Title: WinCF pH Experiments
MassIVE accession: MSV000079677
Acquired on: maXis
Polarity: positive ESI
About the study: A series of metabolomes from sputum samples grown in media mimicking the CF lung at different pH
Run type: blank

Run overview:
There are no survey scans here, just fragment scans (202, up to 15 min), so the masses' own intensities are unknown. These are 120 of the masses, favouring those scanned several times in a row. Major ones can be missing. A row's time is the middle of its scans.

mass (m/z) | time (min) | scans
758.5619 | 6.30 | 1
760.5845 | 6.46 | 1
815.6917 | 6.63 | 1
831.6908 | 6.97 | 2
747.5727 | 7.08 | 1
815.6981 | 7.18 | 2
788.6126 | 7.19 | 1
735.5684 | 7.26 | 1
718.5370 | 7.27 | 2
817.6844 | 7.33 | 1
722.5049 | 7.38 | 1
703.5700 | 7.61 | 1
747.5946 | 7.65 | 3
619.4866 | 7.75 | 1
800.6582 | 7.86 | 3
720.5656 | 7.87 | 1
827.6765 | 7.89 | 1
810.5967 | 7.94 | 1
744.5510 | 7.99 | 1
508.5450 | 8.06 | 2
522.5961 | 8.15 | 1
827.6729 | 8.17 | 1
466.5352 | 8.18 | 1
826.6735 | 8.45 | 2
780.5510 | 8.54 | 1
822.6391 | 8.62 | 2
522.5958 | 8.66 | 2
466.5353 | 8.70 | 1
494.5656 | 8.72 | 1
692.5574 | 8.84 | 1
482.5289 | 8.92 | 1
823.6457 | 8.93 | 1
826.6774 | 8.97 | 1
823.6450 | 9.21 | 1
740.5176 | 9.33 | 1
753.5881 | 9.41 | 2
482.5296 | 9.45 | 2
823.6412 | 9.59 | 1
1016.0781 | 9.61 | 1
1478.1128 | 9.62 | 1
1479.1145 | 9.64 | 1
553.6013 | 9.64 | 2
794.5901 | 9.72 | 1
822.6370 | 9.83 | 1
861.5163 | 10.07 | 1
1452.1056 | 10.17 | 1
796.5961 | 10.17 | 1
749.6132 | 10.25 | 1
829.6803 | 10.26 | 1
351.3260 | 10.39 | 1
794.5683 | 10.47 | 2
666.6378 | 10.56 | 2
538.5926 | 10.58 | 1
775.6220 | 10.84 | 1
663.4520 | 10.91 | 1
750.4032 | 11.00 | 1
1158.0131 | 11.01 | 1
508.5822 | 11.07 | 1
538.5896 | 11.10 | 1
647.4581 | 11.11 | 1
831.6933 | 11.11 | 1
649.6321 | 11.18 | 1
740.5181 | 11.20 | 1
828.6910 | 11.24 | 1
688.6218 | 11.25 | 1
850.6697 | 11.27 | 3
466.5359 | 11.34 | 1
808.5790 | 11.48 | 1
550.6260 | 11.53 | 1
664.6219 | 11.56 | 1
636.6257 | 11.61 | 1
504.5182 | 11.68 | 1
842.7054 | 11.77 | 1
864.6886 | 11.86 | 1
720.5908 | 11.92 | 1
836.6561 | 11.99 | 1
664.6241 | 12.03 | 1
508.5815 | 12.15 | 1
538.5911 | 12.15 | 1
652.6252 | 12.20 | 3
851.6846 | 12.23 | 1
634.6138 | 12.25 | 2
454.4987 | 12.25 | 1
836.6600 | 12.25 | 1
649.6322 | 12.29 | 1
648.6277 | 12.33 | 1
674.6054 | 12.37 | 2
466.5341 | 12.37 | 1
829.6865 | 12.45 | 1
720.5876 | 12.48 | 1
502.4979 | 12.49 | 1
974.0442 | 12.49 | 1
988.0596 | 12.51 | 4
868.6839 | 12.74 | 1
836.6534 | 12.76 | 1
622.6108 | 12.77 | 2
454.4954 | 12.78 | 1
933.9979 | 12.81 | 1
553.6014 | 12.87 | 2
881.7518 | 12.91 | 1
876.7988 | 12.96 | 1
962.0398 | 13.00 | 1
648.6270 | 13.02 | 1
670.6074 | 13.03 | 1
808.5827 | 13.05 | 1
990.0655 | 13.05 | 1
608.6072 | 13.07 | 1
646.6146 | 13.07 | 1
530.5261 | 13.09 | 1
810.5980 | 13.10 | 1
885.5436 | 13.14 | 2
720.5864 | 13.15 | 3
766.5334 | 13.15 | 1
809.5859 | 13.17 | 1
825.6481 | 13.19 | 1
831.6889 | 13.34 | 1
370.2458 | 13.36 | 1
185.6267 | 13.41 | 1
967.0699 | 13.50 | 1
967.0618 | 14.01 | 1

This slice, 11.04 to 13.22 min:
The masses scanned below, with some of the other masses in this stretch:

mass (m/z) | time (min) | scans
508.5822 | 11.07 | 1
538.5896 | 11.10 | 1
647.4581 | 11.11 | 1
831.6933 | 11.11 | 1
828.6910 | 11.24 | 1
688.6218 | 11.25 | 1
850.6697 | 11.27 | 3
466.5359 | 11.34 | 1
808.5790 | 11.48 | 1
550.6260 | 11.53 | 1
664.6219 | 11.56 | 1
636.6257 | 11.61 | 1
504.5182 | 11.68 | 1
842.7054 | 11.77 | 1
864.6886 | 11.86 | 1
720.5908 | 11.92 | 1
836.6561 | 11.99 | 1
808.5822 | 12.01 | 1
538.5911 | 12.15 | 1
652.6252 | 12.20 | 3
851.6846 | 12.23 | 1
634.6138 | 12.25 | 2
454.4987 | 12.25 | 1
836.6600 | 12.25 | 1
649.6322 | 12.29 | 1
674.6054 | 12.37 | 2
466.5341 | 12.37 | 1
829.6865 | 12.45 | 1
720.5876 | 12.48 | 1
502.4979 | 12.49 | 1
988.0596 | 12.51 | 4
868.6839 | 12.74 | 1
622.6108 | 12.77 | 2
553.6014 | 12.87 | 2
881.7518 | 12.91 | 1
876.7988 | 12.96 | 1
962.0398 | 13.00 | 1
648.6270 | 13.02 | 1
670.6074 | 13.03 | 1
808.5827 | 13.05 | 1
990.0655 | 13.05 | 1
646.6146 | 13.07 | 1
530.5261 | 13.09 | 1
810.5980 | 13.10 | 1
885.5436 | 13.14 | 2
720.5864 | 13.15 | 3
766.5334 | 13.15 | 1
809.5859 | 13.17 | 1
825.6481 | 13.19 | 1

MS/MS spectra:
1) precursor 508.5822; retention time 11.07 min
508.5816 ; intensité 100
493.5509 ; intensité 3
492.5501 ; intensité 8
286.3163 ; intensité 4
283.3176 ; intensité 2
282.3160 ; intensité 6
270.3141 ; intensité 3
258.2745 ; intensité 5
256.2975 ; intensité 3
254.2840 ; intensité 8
Ion formula probably C35H74N+.

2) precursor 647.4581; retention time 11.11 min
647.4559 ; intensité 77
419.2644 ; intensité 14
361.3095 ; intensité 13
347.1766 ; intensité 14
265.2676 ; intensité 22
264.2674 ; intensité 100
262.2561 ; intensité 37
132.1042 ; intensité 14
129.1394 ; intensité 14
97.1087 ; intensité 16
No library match. Formula: undetermined. Low-mass fragments fit 129.1394 C7H17N2+.

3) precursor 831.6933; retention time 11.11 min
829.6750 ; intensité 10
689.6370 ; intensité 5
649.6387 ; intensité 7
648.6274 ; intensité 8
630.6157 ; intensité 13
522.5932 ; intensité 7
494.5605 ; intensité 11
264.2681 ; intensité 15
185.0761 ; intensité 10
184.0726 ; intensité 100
Ion formula probably C47H96N2O7P+.
Peak assignments:
- 648.6274 C42H82NO3+
- 630.6157 C42H80NO2+
- 522.5932 C36H76N+
- 264.2681 C18H34N+

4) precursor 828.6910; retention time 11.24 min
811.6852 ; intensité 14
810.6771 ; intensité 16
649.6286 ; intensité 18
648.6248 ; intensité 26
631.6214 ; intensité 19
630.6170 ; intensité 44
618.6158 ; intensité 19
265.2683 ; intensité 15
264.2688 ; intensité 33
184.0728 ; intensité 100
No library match. Formula: undetermined. Precursor loses H2O to 810.6771, C6H12O6 to 648.6248.

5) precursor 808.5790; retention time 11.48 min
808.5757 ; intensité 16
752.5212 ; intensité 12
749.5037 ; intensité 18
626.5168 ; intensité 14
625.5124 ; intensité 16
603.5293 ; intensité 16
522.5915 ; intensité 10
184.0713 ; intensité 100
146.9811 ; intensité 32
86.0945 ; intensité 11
Ion formula probably C46H83NO8P+. A better scan would help confirm this.

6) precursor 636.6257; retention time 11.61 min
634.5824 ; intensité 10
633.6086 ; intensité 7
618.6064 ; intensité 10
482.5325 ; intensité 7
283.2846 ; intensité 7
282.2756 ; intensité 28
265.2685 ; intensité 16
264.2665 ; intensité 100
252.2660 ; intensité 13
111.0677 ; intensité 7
Probably Cer 41:1;O2, C41H81NO3, as [M+H]+.
Peak assignments:
- 264.2665 C18H34N+

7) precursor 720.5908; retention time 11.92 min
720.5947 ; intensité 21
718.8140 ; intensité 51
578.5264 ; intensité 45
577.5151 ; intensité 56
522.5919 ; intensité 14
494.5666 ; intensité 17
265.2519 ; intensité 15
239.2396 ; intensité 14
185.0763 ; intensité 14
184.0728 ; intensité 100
[M+H]+ of PC O-32:0, C40H82NO7P (rule-based lipid annotation).
Peak assignments:
- 720.5947 C40H83NO7P+ (precursor)
- 578.5264 C33H73NO4P+
- 577.5151 C37H69O4+
- 494.5666 C34H72N+
- 265.2519 C18H33O+

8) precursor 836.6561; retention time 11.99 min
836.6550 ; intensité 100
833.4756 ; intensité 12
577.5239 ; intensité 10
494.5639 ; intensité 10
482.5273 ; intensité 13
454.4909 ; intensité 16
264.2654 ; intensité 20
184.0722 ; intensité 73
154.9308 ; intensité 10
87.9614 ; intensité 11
Level 4: C49H91NO7P+.
Peak assignments:
- 836.6550 C49H91NO7P+ (precursor)
- 577.5239 C40H67NO+•
- 494.5639 C34H72N+
- 482.5273 C32H68NO+

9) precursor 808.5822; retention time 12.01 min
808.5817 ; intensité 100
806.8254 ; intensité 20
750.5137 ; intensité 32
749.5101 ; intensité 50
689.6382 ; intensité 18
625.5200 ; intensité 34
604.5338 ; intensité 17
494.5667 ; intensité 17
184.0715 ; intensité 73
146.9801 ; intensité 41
Ion formula probably C44H84NNaO8P+. Likely class: Glycerophospholipids.
Peak assignments:
- 808.5817 C44H84NNaO8P+ (precursor)
- 750.5137 C41H76NaO8P+•
- 749.5101 C41H75NaO8P+
- 494.5667 C34H72N+

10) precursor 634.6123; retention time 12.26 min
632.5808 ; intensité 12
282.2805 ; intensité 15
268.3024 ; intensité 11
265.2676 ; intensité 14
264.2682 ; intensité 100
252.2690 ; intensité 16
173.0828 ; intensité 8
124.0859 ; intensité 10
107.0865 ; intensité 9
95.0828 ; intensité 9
[M+H]+ of Cer 18:1;O2/23:1, C41H79NO3 (rule-based lipid annotation). Double-bond positions are not determined.
Peak assignments:
- 282.2805 C18H36NO+
- 264.2682 C18H34N+
- 252.2690 C17H34N+

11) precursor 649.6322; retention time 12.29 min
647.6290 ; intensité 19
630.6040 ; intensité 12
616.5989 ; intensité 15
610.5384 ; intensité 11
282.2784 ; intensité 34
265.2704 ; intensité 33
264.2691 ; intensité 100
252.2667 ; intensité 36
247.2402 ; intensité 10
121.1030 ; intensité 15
Tentatively the lipid Cer 42:2;O2 (C42H81NO3, [M+H]+). The selected precursor is its M+1 isotope peak.

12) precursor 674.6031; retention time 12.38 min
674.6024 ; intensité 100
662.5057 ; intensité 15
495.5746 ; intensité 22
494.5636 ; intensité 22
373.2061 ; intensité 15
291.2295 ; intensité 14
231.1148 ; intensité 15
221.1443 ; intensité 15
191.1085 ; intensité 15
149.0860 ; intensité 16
Ion formula probably C41H81NNaO4+. This ion alone may not settle the call.

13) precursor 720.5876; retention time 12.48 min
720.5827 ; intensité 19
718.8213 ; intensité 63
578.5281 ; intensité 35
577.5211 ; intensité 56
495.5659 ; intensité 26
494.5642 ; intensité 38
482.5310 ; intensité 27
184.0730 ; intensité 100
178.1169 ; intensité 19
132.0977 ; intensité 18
Lipid: PC O-32:0 (C40H82NO7P, [M+H]+). Only the total of carbons and double bonds is known.
Peak assignments:
- 720.5827 C40H83NO7P+ (precursor)
- 578.5281 C33H73NO4P+
- 577.5211 C37H69O4+
- 494.5642 C34H72N+
- 482.5310 C32H68NO+

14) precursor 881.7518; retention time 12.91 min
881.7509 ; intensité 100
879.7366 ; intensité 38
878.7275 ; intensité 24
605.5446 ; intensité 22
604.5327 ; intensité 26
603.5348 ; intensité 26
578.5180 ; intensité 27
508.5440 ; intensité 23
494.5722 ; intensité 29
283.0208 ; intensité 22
Ion formula probably C55H102NaO6+. This ion alone may not settle the call.

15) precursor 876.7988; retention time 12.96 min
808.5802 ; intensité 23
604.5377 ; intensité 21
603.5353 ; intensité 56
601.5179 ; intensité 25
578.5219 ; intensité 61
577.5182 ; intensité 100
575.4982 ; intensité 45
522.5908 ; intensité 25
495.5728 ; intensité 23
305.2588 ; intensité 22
Composition C55H106NO6+; not identified further.

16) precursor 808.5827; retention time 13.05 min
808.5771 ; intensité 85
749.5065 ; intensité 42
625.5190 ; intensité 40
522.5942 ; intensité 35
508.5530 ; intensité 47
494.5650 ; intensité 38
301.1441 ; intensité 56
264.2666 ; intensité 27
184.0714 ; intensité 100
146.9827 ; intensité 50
Ion formula probably C44H84NNaO8P+. Likely class: Glycerophospholipids.
Peak assignments:
- 808.5771 C44H84NNaO8P+ (precursor)
- 749.5065 C41H75NaO8P+
- 522.5942 C36H76N+
- 494.5650 C34H72N+
- 301.1441 C18H21O4+

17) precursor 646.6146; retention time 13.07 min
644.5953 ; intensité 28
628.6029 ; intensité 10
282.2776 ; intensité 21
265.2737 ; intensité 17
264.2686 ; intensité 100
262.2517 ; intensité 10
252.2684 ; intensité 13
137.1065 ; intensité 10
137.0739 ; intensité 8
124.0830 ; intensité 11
Cer 18:1;O2/24:2, C42H79NO3, [M+H]+; ceramide by its class-specific fragments. Double-bond positions are not determined.
Peak assignments:
- 628.6029 C42H78NO2+
- 282.2776 C18H36NO+
- 264.2686 C18H34N+
- 262.2517 C18H32N+
- 252.2684 C17H34N+

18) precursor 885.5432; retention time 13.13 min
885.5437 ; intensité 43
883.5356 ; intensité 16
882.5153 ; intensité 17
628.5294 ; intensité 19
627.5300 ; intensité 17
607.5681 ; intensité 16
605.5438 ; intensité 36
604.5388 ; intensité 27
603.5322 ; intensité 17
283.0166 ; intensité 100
Likely formula C45H83O13P ([M+Na]+, ion C45H83NaO13P+). Likely class: Glycerophospholipids.
Peak assignments:
- 885.5437 C45H83NaO13P+ (precursor)
- 607.5681 C39H75O4+

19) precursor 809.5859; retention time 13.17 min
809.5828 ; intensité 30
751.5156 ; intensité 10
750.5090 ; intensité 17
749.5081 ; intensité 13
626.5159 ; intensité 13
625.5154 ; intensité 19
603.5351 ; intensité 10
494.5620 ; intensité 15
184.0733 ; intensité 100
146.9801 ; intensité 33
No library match. Formula: undetermined. Precursor loses C3H9N to 750.5090.

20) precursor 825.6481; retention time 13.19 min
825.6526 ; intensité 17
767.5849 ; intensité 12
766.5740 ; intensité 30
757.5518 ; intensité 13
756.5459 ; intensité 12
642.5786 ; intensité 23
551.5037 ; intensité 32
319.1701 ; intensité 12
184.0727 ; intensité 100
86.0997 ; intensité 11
Ion formula probably C47H90N2O7P+.
Peak assignments:
- 825.6526 C47H90N2O7P+ (precursor)
- 767.5849 C44H82NO7P+•
- 766.5740 C44H81NO7P+
- 319.1701 C22H23O2+

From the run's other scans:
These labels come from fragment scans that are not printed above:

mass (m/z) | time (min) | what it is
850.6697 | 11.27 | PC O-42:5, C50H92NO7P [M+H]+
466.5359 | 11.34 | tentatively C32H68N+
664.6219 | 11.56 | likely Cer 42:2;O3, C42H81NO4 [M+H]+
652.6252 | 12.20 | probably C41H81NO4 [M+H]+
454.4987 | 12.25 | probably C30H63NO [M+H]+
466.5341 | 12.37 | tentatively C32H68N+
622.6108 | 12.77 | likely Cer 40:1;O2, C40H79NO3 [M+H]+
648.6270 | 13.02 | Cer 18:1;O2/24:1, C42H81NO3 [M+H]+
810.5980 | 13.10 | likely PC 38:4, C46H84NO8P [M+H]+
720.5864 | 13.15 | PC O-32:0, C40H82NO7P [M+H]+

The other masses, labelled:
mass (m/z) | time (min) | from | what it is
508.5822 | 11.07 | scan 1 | tentatively C35H74N+
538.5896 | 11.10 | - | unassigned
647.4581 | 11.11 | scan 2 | unassigned
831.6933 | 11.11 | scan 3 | tentatively C47H96N2O7P+
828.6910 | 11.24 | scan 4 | unassigned
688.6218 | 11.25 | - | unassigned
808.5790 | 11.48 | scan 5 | tentatively C46H83NO8P+
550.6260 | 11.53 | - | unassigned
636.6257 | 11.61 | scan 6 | likely Cer 41:1;O2, C41H81NO3 [M+H]+
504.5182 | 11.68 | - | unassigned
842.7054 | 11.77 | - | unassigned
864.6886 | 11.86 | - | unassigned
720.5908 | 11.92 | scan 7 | PC O-32:0, C40H82NO7P [M+H]+
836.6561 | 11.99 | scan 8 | C49H91NO7P+
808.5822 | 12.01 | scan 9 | tentatively C44H84NNaO8P+
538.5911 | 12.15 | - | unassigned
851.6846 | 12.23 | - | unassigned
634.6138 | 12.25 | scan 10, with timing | Cer 18:1;O2/23:1, C41H79NO3 [M+H]+, though it may just be [M+H-H2O]+ of the molecule that gives 652.6252 (C41H81NO4)
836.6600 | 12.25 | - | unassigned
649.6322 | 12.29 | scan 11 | perhaps an isotope peak of C42H82NO3+
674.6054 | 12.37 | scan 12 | tentatively C41H81NNaO4+
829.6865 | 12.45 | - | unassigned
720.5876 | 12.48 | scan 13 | PC O-32:0, C40H82NO7P [M+H]+
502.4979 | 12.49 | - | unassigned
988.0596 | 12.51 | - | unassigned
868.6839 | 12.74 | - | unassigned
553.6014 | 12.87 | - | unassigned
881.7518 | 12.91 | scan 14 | tentatively C55H102NaO6+
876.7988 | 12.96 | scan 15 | probably C55H106NO6+
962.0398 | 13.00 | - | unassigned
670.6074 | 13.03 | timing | probably [M+Na]+ of the molecule that gives 648.6270 (Cer 18:1;O2/24:1)
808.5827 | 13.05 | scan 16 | tentatively C44H84NNaO8P+
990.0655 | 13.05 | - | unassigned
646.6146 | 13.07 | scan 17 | Cer 18:1;O2/24:2, C42H79NO3 [M+H]+
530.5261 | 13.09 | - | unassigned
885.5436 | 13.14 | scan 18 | probably C45H83O13P [M+Na]+
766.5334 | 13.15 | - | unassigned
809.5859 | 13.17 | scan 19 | unassigned
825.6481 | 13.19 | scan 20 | tentatively C47H90N2O7P+

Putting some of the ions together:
- At 13.02 min, 2 masses probably come from one molecule, Cer 18:1;O2/24:1 (C42H81NO3): 648.6270 [M+H]+ and 670.6074 [M+Na]+.